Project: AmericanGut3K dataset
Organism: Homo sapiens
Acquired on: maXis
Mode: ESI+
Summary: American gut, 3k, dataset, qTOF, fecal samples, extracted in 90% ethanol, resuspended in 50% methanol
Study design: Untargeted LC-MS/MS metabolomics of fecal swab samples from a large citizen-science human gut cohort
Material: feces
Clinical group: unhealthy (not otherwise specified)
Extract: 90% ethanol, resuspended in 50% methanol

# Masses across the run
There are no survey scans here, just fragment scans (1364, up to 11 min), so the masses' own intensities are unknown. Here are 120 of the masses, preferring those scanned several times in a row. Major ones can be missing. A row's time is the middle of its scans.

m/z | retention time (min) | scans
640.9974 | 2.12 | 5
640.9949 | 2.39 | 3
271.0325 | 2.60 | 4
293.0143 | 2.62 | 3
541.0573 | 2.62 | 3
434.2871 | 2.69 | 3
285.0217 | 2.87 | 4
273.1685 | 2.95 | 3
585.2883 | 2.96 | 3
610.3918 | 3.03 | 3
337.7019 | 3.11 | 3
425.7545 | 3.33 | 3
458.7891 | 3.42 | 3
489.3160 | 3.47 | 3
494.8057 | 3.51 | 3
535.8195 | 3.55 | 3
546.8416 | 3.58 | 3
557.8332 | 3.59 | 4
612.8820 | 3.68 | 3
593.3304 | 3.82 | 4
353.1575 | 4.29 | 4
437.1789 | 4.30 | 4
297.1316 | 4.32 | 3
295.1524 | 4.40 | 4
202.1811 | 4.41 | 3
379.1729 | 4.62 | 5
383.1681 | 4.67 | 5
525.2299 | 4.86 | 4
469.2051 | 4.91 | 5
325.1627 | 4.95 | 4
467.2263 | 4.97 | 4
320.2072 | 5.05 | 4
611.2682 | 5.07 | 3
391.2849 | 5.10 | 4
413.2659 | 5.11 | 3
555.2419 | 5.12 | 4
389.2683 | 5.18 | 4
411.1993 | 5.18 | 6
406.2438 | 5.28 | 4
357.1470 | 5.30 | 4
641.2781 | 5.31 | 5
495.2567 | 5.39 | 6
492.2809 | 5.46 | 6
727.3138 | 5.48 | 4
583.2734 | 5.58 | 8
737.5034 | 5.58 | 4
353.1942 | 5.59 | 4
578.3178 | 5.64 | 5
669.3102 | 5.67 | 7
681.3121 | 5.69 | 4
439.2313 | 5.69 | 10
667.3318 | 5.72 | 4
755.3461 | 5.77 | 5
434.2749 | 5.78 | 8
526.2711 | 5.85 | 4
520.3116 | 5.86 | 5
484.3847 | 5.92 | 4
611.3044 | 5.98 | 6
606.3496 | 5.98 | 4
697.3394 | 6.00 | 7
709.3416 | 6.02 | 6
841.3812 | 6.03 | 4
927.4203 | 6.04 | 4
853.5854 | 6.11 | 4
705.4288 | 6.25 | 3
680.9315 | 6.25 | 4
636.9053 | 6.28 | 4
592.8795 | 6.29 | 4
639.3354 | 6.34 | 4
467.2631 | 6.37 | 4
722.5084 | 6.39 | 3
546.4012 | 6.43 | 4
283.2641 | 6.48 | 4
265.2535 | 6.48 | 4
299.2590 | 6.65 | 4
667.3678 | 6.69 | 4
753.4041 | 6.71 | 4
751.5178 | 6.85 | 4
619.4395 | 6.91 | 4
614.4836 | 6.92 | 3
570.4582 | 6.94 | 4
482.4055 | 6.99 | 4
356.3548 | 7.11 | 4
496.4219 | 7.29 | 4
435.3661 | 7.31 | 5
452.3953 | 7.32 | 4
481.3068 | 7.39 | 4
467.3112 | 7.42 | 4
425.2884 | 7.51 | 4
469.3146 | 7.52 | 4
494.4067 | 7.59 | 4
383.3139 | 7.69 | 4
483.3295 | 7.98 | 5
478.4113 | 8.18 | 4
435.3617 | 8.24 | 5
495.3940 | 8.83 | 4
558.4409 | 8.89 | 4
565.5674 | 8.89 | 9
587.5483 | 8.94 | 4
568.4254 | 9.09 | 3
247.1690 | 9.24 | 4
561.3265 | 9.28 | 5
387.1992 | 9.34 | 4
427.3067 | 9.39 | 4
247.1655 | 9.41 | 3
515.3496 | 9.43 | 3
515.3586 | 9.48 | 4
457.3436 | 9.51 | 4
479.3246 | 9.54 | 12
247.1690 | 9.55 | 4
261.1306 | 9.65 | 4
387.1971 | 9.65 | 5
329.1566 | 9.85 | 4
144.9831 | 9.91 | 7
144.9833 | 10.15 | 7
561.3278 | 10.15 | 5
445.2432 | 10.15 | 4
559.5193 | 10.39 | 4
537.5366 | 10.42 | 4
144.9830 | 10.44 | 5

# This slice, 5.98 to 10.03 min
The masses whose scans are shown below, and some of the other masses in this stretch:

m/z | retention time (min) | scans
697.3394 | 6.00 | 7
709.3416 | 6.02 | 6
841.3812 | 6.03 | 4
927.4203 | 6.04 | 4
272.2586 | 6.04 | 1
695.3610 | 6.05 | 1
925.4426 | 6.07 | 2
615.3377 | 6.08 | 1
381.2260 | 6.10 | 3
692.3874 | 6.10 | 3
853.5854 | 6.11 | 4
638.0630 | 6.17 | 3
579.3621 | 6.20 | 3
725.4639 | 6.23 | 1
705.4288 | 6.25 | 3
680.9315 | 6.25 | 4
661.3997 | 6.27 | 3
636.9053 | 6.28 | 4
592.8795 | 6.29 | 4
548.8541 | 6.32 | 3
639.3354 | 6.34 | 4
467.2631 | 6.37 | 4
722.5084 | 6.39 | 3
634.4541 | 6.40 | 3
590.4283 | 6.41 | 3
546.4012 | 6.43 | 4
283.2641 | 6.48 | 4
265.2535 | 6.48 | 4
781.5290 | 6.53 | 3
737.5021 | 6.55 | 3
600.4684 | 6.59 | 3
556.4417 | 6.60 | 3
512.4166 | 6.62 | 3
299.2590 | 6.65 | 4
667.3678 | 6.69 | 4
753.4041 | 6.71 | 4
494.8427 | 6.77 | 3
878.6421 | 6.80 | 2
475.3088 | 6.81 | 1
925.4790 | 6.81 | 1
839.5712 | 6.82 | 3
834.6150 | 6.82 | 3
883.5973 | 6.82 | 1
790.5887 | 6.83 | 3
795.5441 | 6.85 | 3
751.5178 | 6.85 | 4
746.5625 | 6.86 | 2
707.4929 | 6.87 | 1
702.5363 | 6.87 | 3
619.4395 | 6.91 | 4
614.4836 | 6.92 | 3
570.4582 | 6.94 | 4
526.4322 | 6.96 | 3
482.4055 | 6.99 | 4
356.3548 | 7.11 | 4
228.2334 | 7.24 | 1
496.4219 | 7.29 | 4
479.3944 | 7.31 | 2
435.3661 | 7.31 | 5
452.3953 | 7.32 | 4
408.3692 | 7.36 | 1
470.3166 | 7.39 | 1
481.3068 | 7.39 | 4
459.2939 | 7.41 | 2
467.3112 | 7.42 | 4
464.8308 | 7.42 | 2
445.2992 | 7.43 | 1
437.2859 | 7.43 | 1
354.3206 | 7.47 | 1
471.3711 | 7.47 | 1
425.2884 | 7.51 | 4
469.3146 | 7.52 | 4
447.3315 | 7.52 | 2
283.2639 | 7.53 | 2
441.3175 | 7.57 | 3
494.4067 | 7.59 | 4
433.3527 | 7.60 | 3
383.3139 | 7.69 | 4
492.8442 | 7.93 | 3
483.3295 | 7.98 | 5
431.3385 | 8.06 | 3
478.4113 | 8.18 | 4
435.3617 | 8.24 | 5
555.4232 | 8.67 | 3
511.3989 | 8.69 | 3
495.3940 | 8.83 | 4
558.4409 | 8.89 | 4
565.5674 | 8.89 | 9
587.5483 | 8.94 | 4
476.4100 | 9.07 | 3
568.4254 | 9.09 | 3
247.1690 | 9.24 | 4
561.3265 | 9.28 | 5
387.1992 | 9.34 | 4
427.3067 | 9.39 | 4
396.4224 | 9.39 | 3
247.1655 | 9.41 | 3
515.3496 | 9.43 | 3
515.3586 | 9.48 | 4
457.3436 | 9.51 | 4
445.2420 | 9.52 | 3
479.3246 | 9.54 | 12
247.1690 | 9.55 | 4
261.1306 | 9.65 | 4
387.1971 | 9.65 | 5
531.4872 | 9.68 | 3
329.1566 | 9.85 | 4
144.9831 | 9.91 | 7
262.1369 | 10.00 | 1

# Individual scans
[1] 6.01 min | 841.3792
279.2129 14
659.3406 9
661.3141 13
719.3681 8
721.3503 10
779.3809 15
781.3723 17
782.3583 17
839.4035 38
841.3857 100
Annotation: Ion formula probably C41H54N8NaO10+. A better scan would help confirm this. Estimated probability 0.62.

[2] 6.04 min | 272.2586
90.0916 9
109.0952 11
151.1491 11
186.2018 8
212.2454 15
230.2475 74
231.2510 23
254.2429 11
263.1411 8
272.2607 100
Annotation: Losses from the precursor: C2H2O to 230.2475. By mass alone: 90.0916 C4H12NO+.

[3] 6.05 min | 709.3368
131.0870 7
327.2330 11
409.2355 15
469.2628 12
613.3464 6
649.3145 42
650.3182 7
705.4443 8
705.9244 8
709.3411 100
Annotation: Ion formula probably C34H54NaO14+. A better scan would help confirm this. Estimated probability 0.72.

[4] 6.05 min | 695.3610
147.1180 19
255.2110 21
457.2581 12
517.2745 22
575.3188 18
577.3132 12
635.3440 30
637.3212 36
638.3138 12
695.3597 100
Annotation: Ion formula probably C36H55O13+. A better scan would help confirm this.

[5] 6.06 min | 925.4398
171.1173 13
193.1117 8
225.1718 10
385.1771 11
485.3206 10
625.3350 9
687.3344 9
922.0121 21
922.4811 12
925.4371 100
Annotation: Ion formula probably C44H70NaO19+. A better scan would help confirm this. Estimated probability 0.80.

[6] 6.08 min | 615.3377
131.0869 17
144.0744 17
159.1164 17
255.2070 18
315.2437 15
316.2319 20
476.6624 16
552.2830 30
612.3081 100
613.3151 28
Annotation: Ion formula probably C31H51O12+. A better scan would help confirm this.

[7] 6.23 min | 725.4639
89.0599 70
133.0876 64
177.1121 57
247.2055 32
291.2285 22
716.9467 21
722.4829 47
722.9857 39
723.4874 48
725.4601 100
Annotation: By mass alone: 89.0599 C4H9O2+.

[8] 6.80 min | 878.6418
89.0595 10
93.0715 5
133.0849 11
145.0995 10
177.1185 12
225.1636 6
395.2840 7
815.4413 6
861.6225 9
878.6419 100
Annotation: Ion formula probably C43H92NO16+. A better scan would help confirm this.

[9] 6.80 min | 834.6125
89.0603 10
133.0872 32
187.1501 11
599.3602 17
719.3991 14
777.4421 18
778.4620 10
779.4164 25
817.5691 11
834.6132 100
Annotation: Ion formula probably C41H88NO15+. A better scan would help confirm this.

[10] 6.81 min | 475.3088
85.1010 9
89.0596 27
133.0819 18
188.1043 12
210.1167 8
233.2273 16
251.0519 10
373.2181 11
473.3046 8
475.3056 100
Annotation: By mass alone: 89.0596 C4H9O2+, 85.1010 C6H13+.

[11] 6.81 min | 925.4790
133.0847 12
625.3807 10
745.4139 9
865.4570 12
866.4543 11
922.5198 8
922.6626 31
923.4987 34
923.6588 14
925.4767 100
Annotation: Ion formula probably C45H74NaO18+. A better scan would help confirm this.

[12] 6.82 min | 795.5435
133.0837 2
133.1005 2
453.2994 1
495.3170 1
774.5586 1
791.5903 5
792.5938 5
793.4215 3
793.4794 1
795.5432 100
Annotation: Ion formula probably C39H80NaO14+. This ion alone may not settle the call.

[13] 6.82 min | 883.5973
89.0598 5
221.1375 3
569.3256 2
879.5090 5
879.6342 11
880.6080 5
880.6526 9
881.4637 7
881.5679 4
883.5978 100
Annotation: Ion formula probably C43H88NaO16+. This ion alone may not settle the call.

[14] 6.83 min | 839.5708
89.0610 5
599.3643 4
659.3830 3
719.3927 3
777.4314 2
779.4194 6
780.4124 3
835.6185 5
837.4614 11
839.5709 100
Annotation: Ion formula probably C41H84NaO15+. This ion alone may not settle the call.

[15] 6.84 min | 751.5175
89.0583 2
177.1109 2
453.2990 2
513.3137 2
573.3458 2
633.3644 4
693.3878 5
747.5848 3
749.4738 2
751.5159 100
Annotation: Ion formula probably C37H76NaO13+. This ion alone may not settle the call.

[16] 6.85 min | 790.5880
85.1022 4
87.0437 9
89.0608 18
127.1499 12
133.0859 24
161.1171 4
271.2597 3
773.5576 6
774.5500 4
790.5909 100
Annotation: The ion is C39H84NO14+. A better scan would help confirm this.

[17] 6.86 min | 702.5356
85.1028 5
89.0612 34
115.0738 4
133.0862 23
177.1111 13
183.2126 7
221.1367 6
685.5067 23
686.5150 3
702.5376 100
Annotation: C35H76NO12+; most likely C35H72O12 as [M+NH4]+. No structure assigned. A better scan would help confirm this. Estimated probability 0.70.
Ranked candidates for C35H72O12 [M+NH4]+: CCCCCCCCCCCCCOCCOCCOCCOCCOCCOCCOCCOCCOCCOCCOCCO, p=0.13 | CC(C)CCCCCCCCCCOCCOCCOCCOCCOCCOCCOCCOCCOCCOCCOCCO, p=0.05 | other, p=0.82

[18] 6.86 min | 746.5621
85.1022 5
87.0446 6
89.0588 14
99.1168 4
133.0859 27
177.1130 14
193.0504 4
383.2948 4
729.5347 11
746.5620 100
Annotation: Peaks explained: 729.5347 C37H77O13+, 133.0859 C6H13O3+, 89.0588 C4H9O2+. C37H80NO13+; most likely C37H76O13 as [M+NH4]+. No structure assigned. Estimated probability 0.75.
Ranked candidates for C37H76O13 [M+NH4]+: CCCCCCCCCCCCCOCCOCCOCCOCCOCCOCCOCCOCCOCCOCCOCCOCCO, p=0.29 | other, p=0.71

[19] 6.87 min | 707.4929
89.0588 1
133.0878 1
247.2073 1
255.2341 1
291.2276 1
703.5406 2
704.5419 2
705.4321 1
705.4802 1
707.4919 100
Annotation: Appears at about the same time as scan 17, and the two masses fit one molecule, C35H72O12, as [M+NH4]+ there and [M+Na]+ here. The ion is then C35H72NaO12+.

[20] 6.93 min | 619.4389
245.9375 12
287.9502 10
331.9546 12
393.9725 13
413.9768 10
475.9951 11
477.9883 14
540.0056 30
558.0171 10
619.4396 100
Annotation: Ion formula probably C31H64NaO10+. This ion alone may not settle the call. Some main peaks are unassigned, so the spectrum may be mixed.

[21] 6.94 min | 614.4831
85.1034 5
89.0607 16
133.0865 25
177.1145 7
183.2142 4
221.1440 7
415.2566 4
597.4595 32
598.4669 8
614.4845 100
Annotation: Ion formula probably C31H68NO10+. A better scan would help confirm this. Estimated probability 0.73.

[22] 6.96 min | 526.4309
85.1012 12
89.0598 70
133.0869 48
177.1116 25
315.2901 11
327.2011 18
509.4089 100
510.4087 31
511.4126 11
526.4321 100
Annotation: Ion formula probably C27H60NO8+. This ion alone may not settle the call.

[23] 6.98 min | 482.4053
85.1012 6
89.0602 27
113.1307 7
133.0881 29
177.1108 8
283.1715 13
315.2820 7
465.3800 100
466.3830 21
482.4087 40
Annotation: Ion formula probably C25H56NO7+. The call may need more than this one scan. Estimated probability 0.77.

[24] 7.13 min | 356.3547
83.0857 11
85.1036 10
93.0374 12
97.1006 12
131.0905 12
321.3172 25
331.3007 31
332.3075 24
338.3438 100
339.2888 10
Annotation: The ion is C22H46NO2+. A better scan would help confirm this.

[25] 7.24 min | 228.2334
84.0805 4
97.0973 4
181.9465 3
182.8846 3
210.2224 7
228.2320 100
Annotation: Tentatively the lipid SPB 14:1;O (C14H29NO, [M+H]+). A better scan would help confirm this. Estimated probability 0.63.

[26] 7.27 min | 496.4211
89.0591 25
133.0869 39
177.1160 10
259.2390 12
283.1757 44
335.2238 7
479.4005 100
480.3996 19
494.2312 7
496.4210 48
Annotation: C26H58NO7+; most likely C26H54O7 as [M+NH4]+. No structure assigned.

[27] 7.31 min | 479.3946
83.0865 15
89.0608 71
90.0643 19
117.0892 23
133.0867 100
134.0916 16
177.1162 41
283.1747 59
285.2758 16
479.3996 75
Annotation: Appears at about the same time as scan 26, and the two masses fit one molecule, C26H54O7, as [M+NH4]+ there and [M+H]+ here. Without that clue: Unassigned.

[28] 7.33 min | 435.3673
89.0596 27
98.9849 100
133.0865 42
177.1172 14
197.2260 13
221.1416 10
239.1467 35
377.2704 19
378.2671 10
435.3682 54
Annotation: The ion is C24H51O6+. A better scan would help confirm this.

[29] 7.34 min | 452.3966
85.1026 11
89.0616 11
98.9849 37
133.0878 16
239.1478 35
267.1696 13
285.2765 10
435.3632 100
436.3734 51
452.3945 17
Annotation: Ion formula probably C24H54NO6+. This ion alone may not settle the call. Some main peaks are unassigned, so the spectrum may be mixed.

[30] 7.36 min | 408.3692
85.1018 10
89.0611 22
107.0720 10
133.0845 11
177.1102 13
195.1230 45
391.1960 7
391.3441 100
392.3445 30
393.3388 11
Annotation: Ion formula probably C22H50NO5+. A better scan would help confirm this.

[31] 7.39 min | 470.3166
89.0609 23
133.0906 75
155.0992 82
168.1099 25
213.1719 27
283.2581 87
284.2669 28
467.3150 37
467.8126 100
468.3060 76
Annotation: Not annotated.

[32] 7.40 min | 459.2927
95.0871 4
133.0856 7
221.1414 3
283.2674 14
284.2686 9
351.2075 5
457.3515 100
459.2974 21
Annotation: Ion formula probably C24H43O8+. A better scan would help confirm this. Some main peaks are unassigned, so the spectrum may be mixed.

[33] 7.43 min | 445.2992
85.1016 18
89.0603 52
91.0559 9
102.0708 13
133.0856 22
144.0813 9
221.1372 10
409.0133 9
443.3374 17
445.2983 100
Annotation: By mass alone: 144.0813 C10H10N+, 89.0603 C4H9O2+, 85.1016 C6H13+.

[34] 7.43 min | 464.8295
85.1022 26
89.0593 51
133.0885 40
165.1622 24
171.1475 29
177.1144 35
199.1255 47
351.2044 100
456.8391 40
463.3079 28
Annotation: By mass alone: 89.0593 C4H9O2+.

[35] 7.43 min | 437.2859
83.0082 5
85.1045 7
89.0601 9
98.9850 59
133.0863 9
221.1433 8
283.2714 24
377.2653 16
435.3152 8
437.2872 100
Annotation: Ion formula probably C23H42NaO6+. A better scan would help confirm this.

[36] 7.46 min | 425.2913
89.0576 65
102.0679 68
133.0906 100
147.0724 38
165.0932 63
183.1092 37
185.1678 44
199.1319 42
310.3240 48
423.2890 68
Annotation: Ion formula probably C24H41O6+. A better scan would help confirm this. Some main peaks are unassigned, so the spectrum may be mixed.

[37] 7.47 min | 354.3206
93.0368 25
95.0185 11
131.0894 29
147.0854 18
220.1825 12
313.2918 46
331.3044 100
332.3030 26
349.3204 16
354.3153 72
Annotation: Unassigned.

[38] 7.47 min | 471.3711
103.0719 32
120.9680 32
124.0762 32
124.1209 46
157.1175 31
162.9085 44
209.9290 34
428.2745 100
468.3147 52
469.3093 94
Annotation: Ion formula probably C27H51O6+. A better scan would help confirm this.

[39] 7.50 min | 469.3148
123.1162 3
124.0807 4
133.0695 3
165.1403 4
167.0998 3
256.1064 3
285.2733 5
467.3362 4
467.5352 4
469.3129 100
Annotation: Ion formula probably C26H45O7+. A better scan would help confirm this.

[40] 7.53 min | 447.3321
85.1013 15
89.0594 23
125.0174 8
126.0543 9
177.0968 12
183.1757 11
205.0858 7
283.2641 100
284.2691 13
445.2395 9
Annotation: Peaks explained: 283.2641 C18H35O2+, 205.0858 C12H13O3+, 85.1013 C6H13+. Ion formula probably C24H47O7+. Estimated probability 0.57.
Ranked candidates for C24H46O7 [M+H]+: 2-[2-[2-(2-hexadecanoyloxyethoxy)ethoxy]ethoxy]acetic acid, CCCCCCCCCCCCCCCC(=O)OCCOCCOCCOCC(=O)O, p=0.14 | CCCCCCCCCCCCOC(=O)C(C)=COCCOCCOCCOCCO, p=0.05 | CCCCCCCCCCCCCCCC(=O)OCCOCC(O)C1OCC(O)C1O, p=0.03 | other, p=0.78

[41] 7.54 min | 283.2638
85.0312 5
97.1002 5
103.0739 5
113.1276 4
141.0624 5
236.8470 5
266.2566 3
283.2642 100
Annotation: Ion formula probably C18H35O2+. May be an in-source fragment.

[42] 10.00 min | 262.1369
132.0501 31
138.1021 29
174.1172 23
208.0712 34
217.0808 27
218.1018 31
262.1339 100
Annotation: Ion formula probably C14H20N3S+.

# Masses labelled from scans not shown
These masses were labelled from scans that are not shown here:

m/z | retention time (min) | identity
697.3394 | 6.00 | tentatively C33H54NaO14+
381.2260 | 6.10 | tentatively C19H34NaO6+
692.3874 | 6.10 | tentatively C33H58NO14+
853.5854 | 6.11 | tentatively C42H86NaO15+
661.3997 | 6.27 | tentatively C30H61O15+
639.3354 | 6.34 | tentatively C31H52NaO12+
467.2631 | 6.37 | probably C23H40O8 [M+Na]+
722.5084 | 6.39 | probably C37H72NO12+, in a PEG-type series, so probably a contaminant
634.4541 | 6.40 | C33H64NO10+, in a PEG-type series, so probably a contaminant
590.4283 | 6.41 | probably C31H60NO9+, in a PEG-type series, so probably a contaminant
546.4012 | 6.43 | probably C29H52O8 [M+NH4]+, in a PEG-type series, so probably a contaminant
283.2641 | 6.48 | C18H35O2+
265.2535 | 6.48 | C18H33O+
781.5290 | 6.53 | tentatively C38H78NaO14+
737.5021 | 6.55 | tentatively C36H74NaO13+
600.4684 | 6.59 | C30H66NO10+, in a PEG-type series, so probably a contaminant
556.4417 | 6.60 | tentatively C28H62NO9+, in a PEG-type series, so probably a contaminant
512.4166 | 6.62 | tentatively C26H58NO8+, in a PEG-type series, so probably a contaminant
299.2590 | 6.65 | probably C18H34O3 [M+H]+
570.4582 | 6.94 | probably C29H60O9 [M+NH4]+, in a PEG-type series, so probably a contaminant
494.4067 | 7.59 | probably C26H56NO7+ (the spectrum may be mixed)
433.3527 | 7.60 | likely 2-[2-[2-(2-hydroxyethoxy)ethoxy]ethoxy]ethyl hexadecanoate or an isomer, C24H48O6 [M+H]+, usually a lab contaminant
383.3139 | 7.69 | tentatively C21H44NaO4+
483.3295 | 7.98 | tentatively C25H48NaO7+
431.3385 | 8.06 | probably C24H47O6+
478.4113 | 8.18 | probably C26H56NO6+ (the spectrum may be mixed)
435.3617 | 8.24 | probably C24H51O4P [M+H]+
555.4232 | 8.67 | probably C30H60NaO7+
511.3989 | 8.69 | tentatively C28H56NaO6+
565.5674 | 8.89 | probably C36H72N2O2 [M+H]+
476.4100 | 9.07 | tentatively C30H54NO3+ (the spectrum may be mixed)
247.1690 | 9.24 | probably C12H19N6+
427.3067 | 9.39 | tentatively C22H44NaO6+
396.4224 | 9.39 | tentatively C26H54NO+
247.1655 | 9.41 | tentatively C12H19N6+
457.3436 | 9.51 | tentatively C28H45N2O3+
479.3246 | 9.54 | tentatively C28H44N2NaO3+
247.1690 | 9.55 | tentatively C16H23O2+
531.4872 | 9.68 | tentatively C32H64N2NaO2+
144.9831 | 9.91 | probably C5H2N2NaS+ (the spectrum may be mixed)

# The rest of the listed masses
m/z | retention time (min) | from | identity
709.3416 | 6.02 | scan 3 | tentatively C34H54NaO14+
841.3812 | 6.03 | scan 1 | tentatively C41H54N8NaO10+
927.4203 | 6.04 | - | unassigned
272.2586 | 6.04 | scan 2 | unassigned
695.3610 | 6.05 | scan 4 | tentatively C36H55O13+
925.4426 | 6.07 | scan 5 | tentatively C44H70NaO19+
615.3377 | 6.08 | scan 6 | tentatively C31H51O12+
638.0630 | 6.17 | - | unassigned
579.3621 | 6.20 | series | likely a PEG-type polymer or detergent, one of a series 44.026 Da apart in neutral mass
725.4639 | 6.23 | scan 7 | unassigned
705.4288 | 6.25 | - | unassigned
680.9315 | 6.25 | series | likely a PEG-type polymer or detergent, one of a series 44.026 Da apart in neutral mass
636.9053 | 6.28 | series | likely a PEG-type polymer or detergent, one of a series 44.026 Da apart in neutral mass
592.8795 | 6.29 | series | likely a PEG-type polymer or detergent, one of a series 44.026 Da apart in neutral mass
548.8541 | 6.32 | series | likely a PEG-type polymer or detergent, one of a series 44.026 Da apart in neutral mass
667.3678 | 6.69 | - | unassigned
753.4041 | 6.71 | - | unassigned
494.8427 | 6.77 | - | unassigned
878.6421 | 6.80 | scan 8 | tentatively C43H92NO16+, in a PEG-type series, so probably a contaminant
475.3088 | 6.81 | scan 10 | unassigned
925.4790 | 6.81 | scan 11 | tentatively C45H74NaO18+
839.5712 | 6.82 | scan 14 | tentatively C41H84NaO15+
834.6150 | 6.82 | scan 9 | tentatively C41H88NO15+, in a PEG-type series, so probably a contaminant
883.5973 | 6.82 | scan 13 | tentatively C43H88NaO16+
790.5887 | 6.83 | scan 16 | probably C39H84NO14+, in a PEG-type series, so probably a contaminant
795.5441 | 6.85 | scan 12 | tentatively C39H80NaO14+
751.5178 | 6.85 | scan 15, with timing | probably [M+Na]+ of the molecule that gives 746.5625 (C37H76O13), in a PEG-type series, so probably a contaminant
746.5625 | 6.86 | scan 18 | probably C37H76O13 [M+NH4]+, in a PEG-type series, so probably a contaminant
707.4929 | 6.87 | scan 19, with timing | probably [M+Na]+ of the molecule that gives 702.5363 (C35H72O12), in a PEG-type series, so probably a contaminant
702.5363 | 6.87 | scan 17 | probably C35H72O12 [M+NH4]+, in a PEG-type series, so probably a contaminant
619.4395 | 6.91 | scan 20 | tentatively C31H64NaO10+ (the spectrum may be mixed)
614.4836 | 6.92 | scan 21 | tentatively C31H68NO10+, in a PEG-type series, so probably a contaminant
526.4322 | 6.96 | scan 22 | tentatively C27H60NO8+, in a PEG-type series, so probably a contaminant
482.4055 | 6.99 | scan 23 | tentatively C25H56NO7+, in a PEG-type series, so probably a contaminant
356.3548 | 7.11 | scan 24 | probably C22H46NO2+
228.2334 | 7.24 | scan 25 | tentatively SPB 14:1;O, C14H29NO [M+H]+
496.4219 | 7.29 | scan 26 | probably C26H54O7 [M+NH4]+
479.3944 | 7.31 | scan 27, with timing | probably [M+H]+ of the molecule that gives 496.4219 (C26H54O7)
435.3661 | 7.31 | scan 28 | probably C24H51O6+
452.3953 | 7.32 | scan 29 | tentatively C24H54NO6+ (the spectrum may be mixed)
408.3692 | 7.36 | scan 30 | tentatively C22H50NO5+
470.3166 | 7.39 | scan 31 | unassigned
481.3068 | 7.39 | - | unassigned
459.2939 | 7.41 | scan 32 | tentatively C24H43O8+ (the spectrum may be mixed)
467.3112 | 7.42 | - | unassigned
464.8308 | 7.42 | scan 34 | unassigned
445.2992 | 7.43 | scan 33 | unassigned
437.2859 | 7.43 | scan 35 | tentatively C23H42NaO6+
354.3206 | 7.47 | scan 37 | unassigned
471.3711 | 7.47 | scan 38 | tentatively C27H51O6+
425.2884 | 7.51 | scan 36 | tentatively C24H41O6+ (the spectrum may be mixed)
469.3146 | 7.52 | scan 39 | tentatively C26H45O7+
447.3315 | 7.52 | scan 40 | tentatively C24H47O7+
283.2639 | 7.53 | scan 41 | tentatively C18H35O2+
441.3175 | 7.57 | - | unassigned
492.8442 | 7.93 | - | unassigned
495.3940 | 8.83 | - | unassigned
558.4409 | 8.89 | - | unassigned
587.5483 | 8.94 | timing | probably [M+Na]+ of the molecule that gives 565.5674 (C36H72N2O2)
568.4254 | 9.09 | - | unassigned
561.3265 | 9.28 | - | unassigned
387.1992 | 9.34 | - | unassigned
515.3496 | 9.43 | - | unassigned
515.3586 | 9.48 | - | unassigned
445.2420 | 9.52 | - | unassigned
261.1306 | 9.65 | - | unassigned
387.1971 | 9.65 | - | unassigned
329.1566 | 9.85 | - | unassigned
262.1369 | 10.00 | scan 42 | tentatively C14H20N3S+

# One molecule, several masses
- At 6.86 min, 2 masses probably come from one molecule, C37H76O13, in a PEG-type series, so probably a contaminant: 746.5625 [M+NH4]+ and 751.5178 [M+Na]+.
- At 6.87 min, 2 masses probably come from one molecule, C35H72O12, in a PEG-type series, so probably a contaminant: 702.5363 [M+NH4]+ and 707.4929 [M+Na]+.
- At 7.29 min, 2 masses probably come from one molecule, C26H54O7: 496.4219 [M+NH4]+ and 479.3944 [M+H]+.
- At 8.89 min, 2 masses probably come from one molecule, C36H72N2O2: 565.5674 [M+H]+ and 587.5483 [M+Na]+.